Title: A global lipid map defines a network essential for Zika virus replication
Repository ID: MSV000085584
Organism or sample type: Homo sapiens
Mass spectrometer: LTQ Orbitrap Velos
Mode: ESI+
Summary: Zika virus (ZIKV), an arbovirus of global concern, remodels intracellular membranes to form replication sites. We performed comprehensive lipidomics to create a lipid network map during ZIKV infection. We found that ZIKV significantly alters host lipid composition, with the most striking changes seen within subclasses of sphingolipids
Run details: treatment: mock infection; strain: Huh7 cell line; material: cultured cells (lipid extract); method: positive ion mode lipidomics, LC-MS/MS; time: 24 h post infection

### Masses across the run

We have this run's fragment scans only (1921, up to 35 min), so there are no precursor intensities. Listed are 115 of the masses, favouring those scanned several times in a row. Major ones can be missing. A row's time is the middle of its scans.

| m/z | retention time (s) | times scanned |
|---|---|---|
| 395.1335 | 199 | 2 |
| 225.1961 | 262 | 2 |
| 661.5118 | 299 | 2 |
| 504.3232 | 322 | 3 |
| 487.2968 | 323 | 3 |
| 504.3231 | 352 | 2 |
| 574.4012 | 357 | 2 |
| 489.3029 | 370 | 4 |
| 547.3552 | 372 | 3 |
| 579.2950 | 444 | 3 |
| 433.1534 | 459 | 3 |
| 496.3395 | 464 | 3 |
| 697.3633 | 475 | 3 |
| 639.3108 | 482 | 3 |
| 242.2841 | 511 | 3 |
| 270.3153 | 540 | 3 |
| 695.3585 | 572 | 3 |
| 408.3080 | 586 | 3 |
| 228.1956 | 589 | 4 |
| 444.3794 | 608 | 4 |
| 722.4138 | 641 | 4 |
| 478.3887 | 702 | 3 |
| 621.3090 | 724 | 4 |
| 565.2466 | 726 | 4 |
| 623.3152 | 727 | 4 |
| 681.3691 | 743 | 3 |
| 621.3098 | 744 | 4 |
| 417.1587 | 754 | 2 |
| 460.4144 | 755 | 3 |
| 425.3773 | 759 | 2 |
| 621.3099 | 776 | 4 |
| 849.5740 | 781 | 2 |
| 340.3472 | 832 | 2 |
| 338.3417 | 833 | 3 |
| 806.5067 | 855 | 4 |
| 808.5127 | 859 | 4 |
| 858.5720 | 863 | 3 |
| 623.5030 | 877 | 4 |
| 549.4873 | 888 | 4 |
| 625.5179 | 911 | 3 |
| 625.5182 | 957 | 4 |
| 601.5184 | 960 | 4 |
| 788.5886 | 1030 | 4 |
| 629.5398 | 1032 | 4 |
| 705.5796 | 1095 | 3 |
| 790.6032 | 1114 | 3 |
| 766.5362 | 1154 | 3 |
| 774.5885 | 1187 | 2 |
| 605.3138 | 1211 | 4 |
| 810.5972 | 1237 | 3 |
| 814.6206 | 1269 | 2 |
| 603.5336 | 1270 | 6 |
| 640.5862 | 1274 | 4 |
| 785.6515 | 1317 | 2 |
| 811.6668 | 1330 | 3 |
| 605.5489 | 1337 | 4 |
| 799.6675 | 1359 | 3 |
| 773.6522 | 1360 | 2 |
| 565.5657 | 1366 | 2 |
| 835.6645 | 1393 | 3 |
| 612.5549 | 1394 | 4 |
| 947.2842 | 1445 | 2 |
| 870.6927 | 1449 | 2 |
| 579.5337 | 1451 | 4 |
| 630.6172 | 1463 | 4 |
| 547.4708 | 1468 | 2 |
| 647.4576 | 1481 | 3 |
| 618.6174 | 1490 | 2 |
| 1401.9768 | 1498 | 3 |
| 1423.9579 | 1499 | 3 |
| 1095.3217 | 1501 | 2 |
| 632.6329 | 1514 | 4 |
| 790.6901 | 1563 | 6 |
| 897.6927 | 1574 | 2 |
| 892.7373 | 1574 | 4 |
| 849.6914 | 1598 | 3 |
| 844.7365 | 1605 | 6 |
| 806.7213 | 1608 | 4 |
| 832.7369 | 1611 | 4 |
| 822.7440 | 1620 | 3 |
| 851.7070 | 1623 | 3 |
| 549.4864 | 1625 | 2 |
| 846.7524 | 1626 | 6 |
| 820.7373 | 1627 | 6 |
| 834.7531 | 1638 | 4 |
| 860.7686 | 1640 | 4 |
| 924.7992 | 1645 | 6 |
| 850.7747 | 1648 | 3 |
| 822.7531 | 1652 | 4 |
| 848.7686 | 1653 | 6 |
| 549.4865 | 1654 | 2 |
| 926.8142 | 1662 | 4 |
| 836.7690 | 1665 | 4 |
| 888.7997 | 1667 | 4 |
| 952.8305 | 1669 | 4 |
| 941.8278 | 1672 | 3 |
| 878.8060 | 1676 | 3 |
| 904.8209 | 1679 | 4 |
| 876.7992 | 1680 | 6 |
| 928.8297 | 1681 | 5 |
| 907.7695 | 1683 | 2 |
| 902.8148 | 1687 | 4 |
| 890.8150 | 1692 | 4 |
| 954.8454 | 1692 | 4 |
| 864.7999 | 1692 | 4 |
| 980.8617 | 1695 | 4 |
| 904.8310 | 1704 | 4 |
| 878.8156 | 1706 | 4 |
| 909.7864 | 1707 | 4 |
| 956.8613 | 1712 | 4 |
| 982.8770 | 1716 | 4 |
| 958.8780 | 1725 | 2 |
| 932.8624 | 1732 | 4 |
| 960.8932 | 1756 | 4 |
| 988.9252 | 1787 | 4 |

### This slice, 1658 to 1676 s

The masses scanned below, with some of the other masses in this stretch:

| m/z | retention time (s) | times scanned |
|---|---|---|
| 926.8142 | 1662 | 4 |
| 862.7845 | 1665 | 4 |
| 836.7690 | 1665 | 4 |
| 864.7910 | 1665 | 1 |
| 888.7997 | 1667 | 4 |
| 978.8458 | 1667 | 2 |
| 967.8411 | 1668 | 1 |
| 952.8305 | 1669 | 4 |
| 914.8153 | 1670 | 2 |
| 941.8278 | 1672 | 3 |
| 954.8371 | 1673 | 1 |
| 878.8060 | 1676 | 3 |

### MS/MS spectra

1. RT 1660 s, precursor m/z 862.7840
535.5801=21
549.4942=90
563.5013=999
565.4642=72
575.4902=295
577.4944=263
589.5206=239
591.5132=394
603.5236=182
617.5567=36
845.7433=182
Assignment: Composition C54H104NO6+; not identified further. Class: Glycerolipids.
Peak formulas, by exact mass: m/z 603.5236 C38H69NO4+•; m/z 589.5206 C38H69O4+; m/z 575.4902 C36H65NO4+•; m/z 563.5013 C36H67O4+

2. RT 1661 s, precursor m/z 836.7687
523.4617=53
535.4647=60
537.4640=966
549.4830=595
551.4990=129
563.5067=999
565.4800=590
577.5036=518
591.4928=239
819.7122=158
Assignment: Composition C52H102NO6+; not identified further.

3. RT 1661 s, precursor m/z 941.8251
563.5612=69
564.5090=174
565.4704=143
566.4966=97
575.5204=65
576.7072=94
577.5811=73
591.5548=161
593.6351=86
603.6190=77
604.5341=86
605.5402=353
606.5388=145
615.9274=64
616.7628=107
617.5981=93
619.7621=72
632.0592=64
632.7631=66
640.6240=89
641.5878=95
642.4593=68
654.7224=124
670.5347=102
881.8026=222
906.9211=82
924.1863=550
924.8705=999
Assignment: Ion formula probably C59H109N2O6+. This ion alone may not settle the call.

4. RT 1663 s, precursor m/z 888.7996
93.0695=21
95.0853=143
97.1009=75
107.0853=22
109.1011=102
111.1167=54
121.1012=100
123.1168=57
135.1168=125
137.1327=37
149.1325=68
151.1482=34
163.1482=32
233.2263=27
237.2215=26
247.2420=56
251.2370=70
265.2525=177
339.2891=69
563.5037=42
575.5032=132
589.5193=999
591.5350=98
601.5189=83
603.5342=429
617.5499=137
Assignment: [M+NH4]+ of TG 53:3, C56H102O6 (rule-based lipid annotation). Sum composition; the individual chains are not resolved.
Peak formulas, by exact mass: m/z 617.5499 C40H73O4+; m/z 603.5342 C39H71O4+; m/z 601.5189 C39H69O4+; m/z 591.5350 C38H71O4+; m/z 589.5193 C38H69O4+; m/z 575.5032 C37H67O4+; m/z 563.5037 C36H67O4+; m/z 339.2891 C21H39O3+; m/z 265.2525 C18H33O+; m/z 251.2370 C17H31O+; m/z 247.2420 C18H31+; m/z 149.1325 C11H17+; m/z 135.1168 C10H15+; m/z 123.1168 C9H15+; m/z 121.1012 C9H13+; m/z 111.1167 C8H15+; m/z 109.1011 C8H13+; m/z 97.1009 C7H13+; m/z 95.0853 C7H11+

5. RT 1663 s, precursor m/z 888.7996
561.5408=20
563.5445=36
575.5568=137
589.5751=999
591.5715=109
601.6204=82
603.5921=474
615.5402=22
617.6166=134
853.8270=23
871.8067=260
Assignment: Ion formula probably C56H106NO6+.

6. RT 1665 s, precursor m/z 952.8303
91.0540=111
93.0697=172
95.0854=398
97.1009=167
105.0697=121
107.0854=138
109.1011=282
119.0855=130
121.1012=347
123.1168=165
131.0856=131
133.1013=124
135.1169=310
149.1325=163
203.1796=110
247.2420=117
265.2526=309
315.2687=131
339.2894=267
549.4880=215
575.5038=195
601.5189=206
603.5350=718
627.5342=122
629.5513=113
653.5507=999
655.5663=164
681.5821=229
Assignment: Lipid: TG 58:6 (C61H106O6, [M+NH4]+). Sum composition; the individual chains are not resolved.
Peak formulas, by exact mass: m/z 681.5821 C45H77O4+; m/z 655.5663 C43H75O4+; m/z 653.5507 C43H73O4+; m/z 629.5513 C41H73O4+; m/z 627.5342 C41H71O4+; m/z 603.5350 C39H71O4+; m/z 601.5189 C39H69O4+; m/z 575.5038 C37H67O4+; m/z 549.4880 C35H65O4+; m/z 339.2894 C21H39O3+; m/z 315.2687 C22H35O+; m/z 265.2526 C18H33O+; m/z 247.2420 C18H31+; m/z 203.1796 C15H23+; m/z 149.1325 C11H17+; m/z 135.1169 C10H15+; m/z 133.1013 C10H13+; m/z 131.0856 C10H11+; m/z 123.1168 C9H15+; m/z 121.1012 C9H13+; m/z 119.0855 C9H11+; m/z 109.1011 C8H13+; m/z 107.0854 C8H11+; m/z 105.0697 C8H9+; m/z 97.1009 C7H13+; m/z 95.0854 C7H11+; m/z 93.0697 C7H9+; m/z 91.0540 C7H7+

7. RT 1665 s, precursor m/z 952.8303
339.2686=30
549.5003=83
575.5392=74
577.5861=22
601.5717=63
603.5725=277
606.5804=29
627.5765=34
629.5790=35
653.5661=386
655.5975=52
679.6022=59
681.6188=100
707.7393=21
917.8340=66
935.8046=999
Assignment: Ion formula probably C61H110NO6+.
Peak formulas, by exact mass: m/z 935.8046 C61H107O6+; m/z 681.6188 C46H81O3+; m/z 679.6022 C46H79O3+; m/z 603.5725 C40H75O3+; m/z 601.5717 C44H73+; m/z 575.5392 C38H71O3+

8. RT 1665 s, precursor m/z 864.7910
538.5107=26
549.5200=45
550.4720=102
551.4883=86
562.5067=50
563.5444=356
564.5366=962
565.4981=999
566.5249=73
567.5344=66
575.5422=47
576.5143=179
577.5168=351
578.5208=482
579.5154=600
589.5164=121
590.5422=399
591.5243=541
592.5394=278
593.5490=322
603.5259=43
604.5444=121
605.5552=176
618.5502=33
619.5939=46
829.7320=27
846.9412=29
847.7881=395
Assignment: Composition C54H104NO6+; not identified further. The selected precursor is its M+2 isotope peak.

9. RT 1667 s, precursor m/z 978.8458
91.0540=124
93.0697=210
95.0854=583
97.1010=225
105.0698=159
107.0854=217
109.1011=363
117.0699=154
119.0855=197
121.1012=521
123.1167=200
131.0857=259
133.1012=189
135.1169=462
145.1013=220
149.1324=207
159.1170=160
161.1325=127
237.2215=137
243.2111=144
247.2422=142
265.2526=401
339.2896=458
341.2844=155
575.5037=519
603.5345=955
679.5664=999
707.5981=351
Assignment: [M+NH4]+ of TG 60:7, C63H108O6 (rule-based lipid annotation).
Peak formulas, by exact mass: m/z 707.5981 C47H79O4+; m/z 679.5664 C45H75O4+; m/z 603.5345 C39H71O4+; m/z 575.5037 C37H67O4+; m/z 341.2844 C24H37O+; m/z 339.2896 C21H39O3+; m/z 265.2526 C18H33O+; m/z 247.2422 C18H31+; m/z 243.2111 C18H27+; m/z 237.2215 C16H29O+; m/z 161.1325 C12H17+; m/z 159.1170 C12H15+; m/z 149.1324 C11H17+; m/z 145.1013 C11H13+; m/z 135.1169 C10H15+; m/z 133.1012 C10H13+; m/z 131.0857 C10H11+; m/z 123.1167 C9H15+; m/z 121.1012 C9H13+; m/z 119.0855 C9H11+; m/z 117.0699 C9H9+; m/z 109.1011 C8H13+; m/z 107.0854 C8H11+; m/z 105.0698 C8H9+; m/z 97.1010 C7H13+; m/z 95.0854 C7H11+; m/z 93.0697 C7H9+; m/z 91.0540 C7H7+

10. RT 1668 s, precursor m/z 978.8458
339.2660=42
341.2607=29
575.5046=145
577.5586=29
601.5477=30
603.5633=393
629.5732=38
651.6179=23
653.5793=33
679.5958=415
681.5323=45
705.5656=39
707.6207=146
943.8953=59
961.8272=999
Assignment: Composition C63H112NO6+; not identified further. This scan alone may not settle the call.

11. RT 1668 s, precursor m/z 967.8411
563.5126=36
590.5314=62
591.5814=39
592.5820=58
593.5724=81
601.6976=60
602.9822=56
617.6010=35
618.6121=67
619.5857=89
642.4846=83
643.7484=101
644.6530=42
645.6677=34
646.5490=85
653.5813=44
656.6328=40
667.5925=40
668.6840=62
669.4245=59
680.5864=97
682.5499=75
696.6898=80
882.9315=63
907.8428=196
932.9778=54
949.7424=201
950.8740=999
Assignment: Ion formula probably C61H111N2O6+. This ion alone may not settle the call.

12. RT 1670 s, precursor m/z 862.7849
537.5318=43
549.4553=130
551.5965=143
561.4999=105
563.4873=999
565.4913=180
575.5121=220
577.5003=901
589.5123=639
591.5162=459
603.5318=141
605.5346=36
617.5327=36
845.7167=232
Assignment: Composition C54H104NO6+; not identified further.

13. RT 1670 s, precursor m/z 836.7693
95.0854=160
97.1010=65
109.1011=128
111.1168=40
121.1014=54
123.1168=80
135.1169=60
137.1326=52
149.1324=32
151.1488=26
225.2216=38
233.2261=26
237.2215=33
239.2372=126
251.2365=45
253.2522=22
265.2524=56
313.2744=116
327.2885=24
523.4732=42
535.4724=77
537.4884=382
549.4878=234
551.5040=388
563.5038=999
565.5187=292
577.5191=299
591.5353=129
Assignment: Lipid: TG 49:1 (C52H98O6, [M+NH4]+).
Peak formulas, by exact mass: m/z 591.5353 C38H71O4+; m/z 577.5191 C37H69O4+; m/z 565.5187 C36H69O4+; m/z 563.5038 C36H67O4+; m/z 551.5040 C35H67O4+; m/z 549.4878 C35H65O4+; m/z 537.4884 C34H65O4+; m/z 535.4724 C34H63O4+; m/z 523.4732 C33H63O4+; m/z 313.2744 C19H37O3+; m/z 265.2524 C18H33O+; m/z 251.2365 C17H31O+; m/z 239.2372 C16H31O+; m/z 137.1326 C10H17+; m/z 135.1169 C10H15+; m/z 123.1168 C9H15+; m/z 121.1014 C9H13+; m/z 109.1011 C8H13+; m/z 97.1010 C7H13+; m/z 95.0854 C7H11+

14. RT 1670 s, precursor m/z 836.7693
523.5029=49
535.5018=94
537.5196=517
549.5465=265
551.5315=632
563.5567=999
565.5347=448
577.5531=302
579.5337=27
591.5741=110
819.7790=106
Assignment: Ion formula probably C52H102NO6+.

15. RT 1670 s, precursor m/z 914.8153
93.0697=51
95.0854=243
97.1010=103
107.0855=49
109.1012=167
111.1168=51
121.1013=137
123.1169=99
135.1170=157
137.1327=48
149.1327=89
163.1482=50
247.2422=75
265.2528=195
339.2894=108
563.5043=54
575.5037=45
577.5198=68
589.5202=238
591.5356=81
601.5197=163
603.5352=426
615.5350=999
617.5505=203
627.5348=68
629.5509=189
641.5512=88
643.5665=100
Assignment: Level 3: TG 55:4 | C58H104O6 | [M+NH4]+.
Peak formulas, by exact mass: m/z 643.5665 C42H75O4+; m/z 641.5512 C42H73O4+; m/z 629.5509 C41H73O4+; m/z 627.5348 C41H71O4+; m/z 617.5505 C40H73O4+; m/z 615.5350 C40H71O4+; m/z 603.5352 C39H71O4+; m/z 601.5197 C39H69O4+; m/z 591.5356 C38H71O4+; m/z 589.5202 C38H69O4+; m/z 577.5198 C37H69O4+; m/z 575.5037 C37H67O4+; m/z 563.5043 C36H67O4+; m/z 339.2894 C21H39O3+; m/z 265.2528 C18H33O+; m/z 247.2422 C18H31+; m/z 163.1482 C12H19+; m/z 149.1327 C11H17+; m/z 137.1327 C10H17+; m/z 135.1170 C10H15+; m/z 123.1169 C9H15+; m/z 121.1013 C9H13+; m/z 111.1168 C8H15+; m/z 109.1012 C8H13+; m/z 107.0855 C8H11+; m/z 97.1010 C7H13+; m/z 95.0854 C7H11+; m/z 93.0697 C7H9+

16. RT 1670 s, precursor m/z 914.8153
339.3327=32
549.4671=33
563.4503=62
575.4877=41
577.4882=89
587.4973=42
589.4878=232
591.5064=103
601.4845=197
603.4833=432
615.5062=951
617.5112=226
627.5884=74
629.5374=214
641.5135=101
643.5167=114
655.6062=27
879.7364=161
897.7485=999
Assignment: Ion formula probably C58H108NO6+. Some main peaks are unassigned, so the spectrum may be mixed.

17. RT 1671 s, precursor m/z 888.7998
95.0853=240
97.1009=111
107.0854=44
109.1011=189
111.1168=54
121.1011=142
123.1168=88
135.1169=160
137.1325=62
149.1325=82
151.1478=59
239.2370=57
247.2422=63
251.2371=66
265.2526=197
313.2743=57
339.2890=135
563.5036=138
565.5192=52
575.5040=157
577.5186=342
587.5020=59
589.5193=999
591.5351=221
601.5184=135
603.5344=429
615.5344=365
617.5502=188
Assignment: [M+NH4]+ of TG 53:3, C56H102O6 (rule-based lipid annotation).
Peak formulas, by exact mass: m/z 617.5502 C40H73O4+; m/z 615.5344 C40H71O4+; m/z 603.5344 C39H71O4+; m/z 601.5184 C39H69O4+; m/z 591.5351 C38H71O4+; m/z 589.5193 C38H69O4+; m/z 587.5020 C38H67O4+; m/z 577.5186 C37H69O4+; m/z 575.5040 C37H67O4+; m/z 565.5192 C36H69O4+; m/z 563.5036 C36H67O4+; m/z 339.2890 C21H39O3+; m/z 313.2743 C19H37O3+; m/z 265.2526 C18H33O+; m/z 251.2371 C17H31O+; m/z 247.2422 C18H31+; m/z 239.2370 C16H31O+; m/z 151.1478 C11H19+; m/z 149.1325 C11H17+; m/z 137.1325 C10H17+; m/z 135.1169 C10H15+; m/z 123.1168 C9H15+; m/z 121.1011 C9H13+; m/z 111.1168 C8H15+; m/z 109.1011 C8H13+; m/z 107.0854 C8H11+; m/z 97.1009 C7H13+; m/z 95.0853 C7H11+

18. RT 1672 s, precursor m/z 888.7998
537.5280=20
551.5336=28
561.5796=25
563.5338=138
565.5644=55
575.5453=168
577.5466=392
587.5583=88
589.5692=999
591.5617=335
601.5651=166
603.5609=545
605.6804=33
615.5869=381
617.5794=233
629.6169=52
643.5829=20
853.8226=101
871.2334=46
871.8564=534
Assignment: Composition C56H106NO6+; not identified further. This scan alone may not settle the call.

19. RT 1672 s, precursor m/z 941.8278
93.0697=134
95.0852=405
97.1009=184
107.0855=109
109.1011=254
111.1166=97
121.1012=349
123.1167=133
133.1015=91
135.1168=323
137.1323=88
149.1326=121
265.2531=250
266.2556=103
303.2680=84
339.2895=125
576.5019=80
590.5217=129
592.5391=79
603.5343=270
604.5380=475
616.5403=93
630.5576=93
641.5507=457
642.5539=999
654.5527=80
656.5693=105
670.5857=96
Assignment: Ion formula probably C59H109N2O6+. This ion alone may not settle the call.
Peak formulas, by exact mass: m/z 641.5507 C42H73O4+; m/z 603.5343 C39H71O4+; m/z 339.2895 C21H39O3+; m/z 303.2680 C21H35O+; m/z 265.2531 C18H33O+; m/z 149.1326 C11H17+; m/z 137.1323 C10H17+; m/z 135.1168 C10H15+; m/z 133.1015 C10H13+; m/z 123.1167 C9H15+; m/z 121.1012 C9H13+; m/z 111.1166 C8H15+; m/z 109.1011 C8H13+; m/z 107.0855 C8H11+; m/z 97.1009 C7H13+; m/z 95.0852 C7H11+; m/z 93.0697 C7H9+

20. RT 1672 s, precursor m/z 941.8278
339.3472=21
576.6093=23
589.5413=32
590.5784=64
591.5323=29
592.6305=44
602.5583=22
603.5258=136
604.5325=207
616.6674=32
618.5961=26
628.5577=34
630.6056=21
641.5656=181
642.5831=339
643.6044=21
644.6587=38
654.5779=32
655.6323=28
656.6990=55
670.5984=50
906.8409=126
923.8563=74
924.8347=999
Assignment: Ion formula probably C59H109N2O6+. This ion alone may not settle the call. Some main peaks are unassigned, so the spectrum may be mixed.

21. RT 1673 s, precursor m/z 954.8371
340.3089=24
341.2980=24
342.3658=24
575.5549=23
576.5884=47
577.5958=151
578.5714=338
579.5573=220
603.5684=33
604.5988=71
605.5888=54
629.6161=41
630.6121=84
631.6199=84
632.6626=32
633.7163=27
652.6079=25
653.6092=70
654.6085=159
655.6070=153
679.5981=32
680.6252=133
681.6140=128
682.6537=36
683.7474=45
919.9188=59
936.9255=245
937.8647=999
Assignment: Composition C61H110NO6+; not identified further. The selected precursor is its M+2 isotope peak.

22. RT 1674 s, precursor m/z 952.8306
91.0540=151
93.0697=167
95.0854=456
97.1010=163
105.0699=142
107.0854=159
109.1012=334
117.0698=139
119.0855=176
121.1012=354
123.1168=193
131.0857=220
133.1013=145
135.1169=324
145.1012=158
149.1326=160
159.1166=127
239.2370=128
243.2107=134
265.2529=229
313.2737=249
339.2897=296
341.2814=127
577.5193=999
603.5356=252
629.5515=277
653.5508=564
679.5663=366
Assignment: Lipid: TG 58:6 (C61H106O6, [M+NH4]+).
Peak formulas, by exact mass: m/z 679.5663 C45H75O4+; m/z 653.5508 C43H73O4+; m/z 629.5515 C41H73O4+; m/z 603.5356 C39H71O4+; m/z 577.5193 C37H69O4+; m/z 339.2897 C21H39O3+; m/z 313.2737 C19H37O3+; m/z 265.2529 C18H33O+; m/z 243.2107 C18H27+; m/z 239.2370 C16H31O+; m/z 159.1166 C12H15+; m/z 149.1326 C11H17+; m/z 145.1012 C11H13+; m/z 135.1169 C10H15+; m/z 133.1013 C10H13+; m/z 131.0857 C10H11+; m/z 123.1168 C9H15+; m/z 121.1012 C9H13+; m/z 119.0855 C9H11+; m/z 117.0698 C9H9+; m/z 109.1012 C8H13+; m/z 107.0854 C8H11+; m/z 105.0699 C8H9+; m/z 97.1010 C7H13+; m/z 95.0854 C7H11+; m/z 93.0697 C7H9+; m/z 91.0540 C7H7+

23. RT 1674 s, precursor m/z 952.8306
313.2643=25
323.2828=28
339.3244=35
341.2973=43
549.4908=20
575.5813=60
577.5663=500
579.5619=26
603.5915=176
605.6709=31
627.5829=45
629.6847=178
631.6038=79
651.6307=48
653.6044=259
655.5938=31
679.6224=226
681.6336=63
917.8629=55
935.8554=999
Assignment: Composition C61H110NO6+; not identified further. This scan alone may not settle the call.

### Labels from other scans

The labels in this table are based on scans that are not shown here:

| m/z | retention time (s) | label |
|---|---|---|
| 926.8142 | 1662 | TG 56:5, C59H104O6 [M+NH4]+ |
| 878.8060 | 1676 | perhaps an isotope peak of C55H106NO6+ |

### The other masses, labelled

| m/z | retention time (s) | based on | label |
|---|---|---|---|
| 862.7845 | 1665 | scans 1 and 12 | C54H104NO6+ |
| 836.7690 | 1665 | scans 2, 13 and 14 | TG 49:1, C52H98O6 [M+NH4]+ |
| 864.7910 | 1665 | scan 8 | perhaps an isotope peak of C54H104NO6+ |
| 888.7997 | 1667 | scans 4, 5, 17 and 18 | TG 53:3, C56H102O6 [M+NH4]+ |
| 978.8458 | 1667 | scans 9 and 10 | TG 60:7, C63H108O6 [M+NH4]+ |
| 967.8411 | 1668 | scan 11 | tentatively C61H111N2O6+ |
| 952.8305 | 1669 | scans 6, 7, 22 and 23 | TG 58:6, C61H106O6 [M+NH4]+ |
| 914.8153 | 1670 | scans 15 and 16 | TG 55:4, C58H104O6 [M+NH4]+ |
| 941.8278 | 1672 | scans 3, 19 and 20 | tentatively C59H109N2O6+ |
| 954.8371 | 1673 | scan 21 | perhaps an isotope peak of C61H110NO6+ |